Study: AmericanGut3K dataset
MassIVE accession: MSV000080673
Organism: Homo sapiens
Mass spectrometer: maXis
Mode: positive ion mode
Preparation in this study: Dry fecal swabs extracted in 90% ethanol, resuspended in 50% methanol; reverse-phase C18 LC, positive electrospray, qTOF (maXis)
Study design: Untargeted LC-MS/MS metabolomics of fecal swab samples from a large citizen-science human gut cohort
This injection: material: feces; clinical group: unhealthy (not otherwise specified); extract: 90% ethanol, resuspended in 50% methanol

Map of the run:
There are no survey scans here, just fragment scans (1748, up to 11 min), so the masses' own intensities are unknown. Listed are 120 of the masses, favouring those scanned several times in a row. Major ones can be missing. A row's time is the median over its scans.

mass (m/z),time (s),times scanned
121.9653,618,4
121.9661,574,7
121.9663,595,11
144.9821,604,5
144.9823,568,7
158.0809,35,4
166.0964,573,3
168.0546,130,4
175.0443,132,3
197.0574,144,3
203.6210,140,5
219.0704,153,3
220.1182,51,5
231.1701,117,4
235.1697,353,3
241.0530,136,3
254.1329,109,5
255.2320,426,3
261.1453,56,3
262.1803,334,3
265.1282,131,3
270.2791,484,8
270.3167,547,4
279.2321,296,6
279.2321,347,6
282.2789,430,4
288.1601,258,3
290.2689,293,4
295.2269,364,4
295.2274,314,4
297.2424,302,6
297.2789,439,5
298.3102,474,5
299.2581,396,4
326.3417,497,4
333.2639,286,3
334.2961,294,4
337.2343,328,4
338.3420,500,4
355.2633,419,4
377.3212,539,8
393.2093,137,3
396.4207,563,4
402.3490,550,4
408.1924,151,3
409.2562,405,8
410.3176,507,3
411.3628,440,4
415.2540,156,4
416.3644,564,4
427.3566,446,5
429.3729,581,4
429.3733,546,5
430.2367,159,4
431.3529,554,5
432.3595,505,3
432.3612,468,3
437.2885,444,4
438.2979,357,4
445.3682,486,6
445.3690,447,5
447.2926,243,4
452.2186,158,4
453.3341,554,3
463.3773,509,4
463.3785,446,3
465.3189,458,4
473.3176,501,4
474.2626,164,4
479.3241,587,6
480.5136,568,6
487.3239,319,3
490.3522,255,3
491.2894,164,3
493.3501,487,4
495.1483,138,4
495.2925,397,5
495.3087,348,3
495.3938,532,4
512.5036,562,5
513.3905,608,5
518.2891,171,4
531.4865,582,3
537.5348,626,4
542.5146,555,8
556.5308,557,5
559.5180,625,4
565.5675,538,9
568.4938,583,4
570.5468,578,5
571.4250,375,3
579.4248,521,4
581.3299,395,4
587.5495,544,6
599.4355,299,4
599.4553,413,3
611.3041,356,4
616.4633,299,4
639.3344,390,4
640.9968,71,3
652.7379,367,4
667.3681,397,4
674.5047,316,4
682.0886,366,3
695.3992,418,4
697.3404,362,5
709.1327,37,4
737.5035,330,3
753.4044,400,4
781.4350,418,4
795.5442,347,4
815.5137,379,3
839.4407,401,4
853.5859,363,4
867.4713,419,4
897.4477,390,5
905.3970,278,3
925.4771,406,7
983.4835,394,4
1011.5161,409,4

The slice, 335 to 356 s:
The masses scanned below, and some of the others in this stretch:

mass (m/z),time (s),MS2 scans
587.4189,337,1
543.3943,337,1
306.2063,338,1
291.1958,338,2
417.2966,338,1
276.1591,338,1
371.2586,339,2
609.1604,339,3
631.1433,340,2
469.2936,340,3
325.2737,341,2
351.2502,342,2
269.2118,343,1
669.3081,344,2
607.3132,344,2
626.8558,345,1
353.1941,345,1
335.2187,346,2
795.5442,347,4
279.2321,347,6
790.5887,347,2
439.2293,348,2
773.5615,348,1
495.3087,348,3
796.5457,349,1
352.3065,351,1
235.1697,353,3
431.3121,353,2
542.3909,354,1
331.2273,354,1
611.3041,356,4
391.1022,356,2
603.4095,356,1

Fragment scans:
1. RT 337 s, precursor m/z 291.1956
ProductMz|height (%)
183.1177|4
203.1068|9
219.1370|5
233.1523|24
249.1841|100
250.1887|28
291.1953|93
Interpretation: Ion formula C18H27O3+; adduct and structure open.
Fragment ions: 203.1068 C13H15O2+ | 219.1370 C14H19O2+ | 233.1523 C15H21O2+ | 249.1841 C16H25O2+ | 291.1953 C18H27O3+ (precursor)
Chance of each structure: 0.08 COC(=O)CC(O)c1cc(C(C)(C)C)c(O)c(C(C)(C)C)c1 as [M+H-H2O]+ | 0.05 1-(3,5-ditert-butyl-4-hydroxyphenyl)butane-1,3-dione, CC(=O)CC(=O)c1cc(C(C)(C)C)c(O)c(C(C)(C)C)c1 as [M+H]+ | 0.87 other

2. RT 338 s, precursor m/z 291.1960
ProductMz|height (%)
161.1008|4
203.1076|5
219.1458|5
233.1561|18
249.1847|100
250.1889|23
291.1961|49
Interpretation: Ion formula C18H27O3+; adduct and structure open. A better scan would help confirm this.
Fragment ions: 249.1847 C16H25O2+ | 291.1961 C18H27O3+ (precursor)
Chance of each structure for C18H26O3 [M+H]+: 0.23 Octinoxate, CCCCC(CC)COC(=O)C=Cc1ccc(OC)cc1 | 0.03 COc1cc(C)c(OC(C)=O)c2c1C(C)CCC2C(C)C | 0.74 other

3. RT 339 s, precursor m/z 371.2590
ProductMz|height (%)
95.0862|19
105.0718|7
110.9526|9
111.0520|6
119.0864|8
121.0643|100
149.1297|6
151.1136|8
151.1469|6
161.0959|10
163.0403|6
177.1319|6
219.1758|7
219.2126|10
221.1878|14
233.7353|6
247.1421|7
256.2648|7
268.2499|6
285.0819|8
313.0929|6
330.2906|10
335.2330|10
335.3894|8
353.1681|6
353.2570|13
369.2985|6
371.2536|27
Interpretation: Tentative composition C24H35O3+.
Fragment ions: 95.0862 C7H11+ | 121.0643 C8H9O+ | 151.1469 C11H19+ | 161.0959 C11H13O+ | 371.2536 C24H35O3+ (precursor)

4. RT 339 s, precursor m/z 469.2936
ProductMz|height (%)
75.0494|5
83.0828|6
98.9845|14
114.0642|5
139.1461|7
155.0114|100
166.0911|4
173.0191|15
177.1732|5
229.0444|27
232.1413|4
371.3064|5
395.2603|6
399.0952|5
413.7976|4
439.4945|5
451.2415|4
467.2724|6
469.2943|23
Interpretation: Ion formula C22H46O8P+; adduct and structure open. A better scan would help confirm this.

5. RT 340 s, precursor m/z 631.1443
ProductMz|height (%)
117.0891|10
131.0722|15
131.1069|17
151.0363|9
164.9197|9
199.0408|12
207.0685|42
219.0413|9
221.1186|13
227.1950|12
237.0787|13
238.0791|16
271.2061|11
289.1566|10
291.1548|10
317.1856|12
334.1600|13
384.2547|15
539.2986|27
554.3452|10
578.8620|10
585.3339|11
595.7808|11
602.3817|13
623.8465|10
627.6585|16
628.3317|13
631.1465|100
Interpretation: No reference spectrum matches. No confident formula. Low-mass fragments fit 131.1069 C7H15O2+.

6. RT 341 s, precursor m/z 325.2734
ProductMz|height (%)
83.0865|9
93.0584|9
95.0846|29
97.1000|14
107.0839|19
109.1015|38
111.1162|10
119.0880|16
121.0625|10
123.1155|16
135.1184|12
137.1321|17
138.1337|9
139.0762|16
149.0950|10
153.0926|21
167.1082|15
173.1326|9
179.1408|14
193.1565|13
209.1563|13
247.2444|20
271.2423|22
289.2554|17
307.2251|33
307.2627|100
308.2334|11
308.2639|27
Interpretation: Ion formula C20H37O3+; adduct and structure open.

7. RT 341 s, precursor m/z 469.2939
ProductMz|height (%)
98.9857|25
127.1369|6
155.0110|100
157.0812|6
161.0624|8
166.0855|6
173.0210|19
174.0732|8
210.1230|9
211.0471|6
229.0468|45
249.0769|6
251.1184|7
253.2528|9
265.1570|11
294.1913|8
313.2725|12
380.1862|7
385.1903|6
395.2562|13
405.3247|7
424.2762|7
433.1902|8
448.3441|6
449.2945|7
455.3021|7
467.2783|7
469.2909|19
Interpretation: Probably LPG O-16:1, C22H45O8P, as [M+H]+. A better scan would help confirm this.
Fragment ions: 155.0110 C3H8O5P+ | 173.0210 C3H10O6P+ | 229.0468 C6H14O7P+ | 253.2528 C17H33O+ | 265.1570 C12H26O4P+ | 313.2725 C19H37O3+ | 395.2562 C19H40O6P+ | 469.2909 C22H46O8P+ (precursor)

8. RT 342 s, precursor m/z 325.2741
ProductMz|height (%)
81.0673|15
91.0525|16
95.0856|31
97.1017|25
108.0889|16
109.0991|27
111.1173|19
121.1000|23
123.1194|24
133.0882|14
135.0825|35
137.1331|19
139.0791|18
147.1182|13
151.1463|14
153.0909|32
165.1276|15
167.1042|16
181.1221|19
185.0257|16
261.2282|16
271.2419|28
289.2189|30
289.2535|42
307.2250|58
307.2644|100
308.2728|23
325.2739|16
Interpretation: Ion formula C20H37O3+; adduct and structure open.

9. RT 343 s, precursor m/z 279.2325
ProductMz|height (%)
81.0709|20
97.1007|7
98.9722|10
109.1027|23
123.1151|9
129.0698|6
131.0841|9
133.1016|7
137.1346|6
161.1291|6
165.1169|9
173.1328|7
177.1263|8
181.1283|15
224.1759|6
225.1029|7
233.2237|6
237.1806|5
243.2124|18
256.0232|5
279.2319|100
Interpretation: Tentative composition C18H31O2+. A better scan would help confirm this.

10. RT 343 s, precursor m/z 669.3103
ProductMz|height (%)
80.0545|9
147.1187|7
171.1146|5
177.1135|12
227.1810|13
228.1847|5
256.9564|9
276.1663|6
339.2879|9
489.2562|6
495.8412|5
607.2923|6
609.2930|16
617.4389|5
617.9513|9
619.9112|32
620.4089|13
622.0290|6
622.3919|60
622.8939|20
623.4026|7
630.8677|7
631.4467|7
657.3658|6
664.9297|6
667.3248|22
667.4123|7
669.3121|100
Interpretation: Tentative composition C31H50NaO14+. A better scan would help confirm this. Much of the strong signal is not assigned to this ion.

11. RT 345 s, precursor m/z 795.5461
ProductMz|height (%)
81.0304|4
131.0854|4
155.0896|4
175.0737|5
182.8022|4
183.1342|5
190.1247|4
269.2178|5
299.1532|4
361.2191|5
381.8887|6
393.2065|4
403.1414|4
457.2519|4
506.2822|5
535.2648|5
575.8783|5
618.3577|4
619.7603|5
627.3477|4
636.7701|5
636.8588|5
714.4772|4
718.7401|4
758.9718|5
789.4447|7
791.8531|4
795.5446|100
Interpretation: Tentative composition C39H80NaO14+. Another ion of the same compound would help confirm this.

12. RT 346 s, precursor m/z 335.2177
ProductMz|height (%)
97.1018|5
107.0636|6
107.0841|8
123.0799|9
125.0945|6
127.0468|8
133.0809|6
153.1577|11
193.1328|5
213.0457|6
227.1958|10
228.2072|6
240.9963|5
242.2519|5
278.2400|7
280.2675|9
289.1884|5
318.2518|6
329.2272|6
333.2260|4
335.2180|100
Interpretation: Tentative composition C18H32NaO4+. A better scan would help confirm this.

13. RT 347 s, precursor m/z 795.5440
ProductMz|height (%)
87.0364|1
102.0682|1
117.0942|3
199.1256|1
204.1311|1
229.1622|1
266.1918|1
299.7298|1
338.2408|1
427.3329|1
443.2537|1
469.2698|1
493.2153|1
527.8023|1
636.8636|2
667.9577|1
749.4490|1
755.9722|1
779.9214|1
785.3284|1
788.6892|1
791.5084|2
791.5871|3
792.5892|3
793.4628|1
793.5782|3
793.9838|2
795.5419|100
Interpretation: Tentative composition C39H80NaO14+. Another ion of the same compound would help confirm this.

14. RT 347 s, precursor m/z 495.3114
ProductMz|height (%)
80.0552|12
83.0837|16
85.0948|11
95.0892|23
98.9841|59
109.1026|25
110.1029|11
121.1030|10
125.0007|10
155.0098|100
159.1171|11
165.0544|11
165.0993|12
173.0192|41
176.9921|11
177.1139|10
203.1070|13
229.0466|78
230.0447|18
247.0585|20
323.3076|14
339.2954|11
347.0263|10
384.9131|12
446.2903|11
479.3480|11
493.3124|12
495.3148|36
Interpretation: Tentative composition C24H48O8P+. A better scan would help confirm this.

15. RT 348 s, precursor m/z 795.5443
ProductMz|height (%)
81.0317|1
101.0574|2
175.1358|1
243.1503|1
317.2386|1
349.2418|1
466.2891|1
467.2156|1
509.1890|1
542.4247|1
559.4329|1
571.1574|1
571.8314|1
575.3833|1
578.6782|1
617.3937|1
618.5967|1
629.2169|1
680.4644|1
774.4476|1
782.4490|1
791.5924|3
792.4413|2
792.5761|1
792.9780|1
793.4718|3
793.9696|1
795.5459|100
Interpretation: Tentative composition C39H80NaO14+. Another ion of the same compound would help confirm this.

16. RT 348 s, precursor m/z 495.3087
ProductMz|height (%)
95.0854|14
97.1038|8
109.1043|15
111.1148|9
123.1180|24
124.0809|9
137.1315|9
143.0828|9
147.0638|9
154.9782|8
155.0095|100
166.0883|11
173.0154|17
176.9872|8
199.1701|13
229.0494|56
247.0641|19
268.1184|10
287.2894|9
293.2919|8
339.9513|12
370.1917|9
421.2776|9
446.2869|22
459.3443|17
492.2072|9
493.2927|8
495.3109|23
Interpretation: Tentative composition C24H48O8P+.

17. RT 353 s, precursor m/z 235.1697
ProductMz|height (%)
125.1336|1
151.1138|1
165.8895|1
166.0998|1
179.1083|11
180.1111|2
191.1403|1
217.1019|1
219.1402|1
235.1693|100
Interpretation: Ion formula C15H23O2+; adduct and structure open. A better scan would help confirm this.

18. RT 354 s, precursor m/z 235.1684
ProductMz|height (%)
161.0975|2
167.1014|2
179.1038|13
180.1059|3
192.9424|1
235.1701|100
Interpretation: Tentative composition C15H23O2+.

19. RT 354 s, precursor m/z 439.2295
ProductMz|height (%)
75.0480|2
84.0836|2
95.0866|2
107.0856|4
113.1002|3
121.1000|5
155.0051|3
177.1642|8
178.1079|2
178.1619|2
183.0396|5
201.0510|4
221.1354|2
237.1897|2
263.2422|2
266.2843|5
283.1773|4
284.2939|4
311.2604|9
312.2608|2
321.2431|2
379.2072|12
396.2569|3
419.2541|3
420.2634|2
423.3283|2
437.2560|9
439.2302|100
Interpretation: Tentative composition C21H36NaO8+.

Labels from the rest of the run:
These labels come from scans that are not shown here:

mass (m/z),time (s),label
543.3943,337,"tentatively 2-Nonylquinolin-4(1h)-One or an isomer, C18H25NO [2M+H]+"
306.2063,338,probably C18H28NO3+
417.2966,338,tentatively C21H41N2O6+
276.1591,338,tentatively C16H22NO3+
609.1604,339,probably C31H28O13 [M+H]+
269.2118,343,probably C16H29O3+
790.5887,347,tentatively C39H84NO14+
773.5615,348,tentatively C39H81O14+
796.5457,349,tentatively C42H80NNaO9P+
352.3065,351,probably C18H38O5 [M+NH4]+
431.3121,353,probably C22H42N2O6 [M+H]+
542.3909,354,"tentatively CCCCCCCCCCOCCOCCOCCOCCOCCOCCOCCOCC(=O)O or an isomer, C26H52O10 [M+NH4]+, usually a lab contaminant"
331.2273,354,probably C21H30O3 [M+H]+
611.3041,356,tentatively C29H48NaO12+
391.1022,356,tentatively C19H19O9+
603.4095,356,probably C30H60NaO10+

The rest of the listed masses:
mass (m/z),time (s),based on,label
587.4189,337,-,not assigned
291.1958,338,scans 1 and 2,C18H27O3+
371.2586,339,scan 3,tentatively C24H35O3+
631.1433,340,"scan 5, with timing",probably [M+Na]+ of the molecule that gives 609.1604 (C31H28O13)
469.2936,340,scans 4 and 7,"likely LPG O-16:1, C22H45O8P [M+H]+"
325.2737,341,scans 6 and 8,probably C20H37O3+
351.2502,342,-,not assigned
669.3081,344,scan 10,tentatively C31H50NaO14+ (the spectrum may be mixed)
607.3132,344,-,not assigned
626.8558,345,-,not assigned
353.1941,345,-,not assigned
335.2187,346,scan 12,tentatively C18H32NaO4+
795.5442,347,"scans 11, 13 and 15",tentatively C39H80NaO14+
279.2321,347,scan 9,tentatively C18H31O2+
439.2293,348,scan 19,tentatively C21H36NaO8+
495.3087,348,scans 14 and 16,tentatively C24H48O8P+
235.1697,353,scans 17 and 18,probably C15H23O2+

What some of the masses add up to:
- At 339 s, 2 masses probably come from one molecule, C31H28O13: 609.1604 [M+H]+ and 631.1433 [M+Na]+.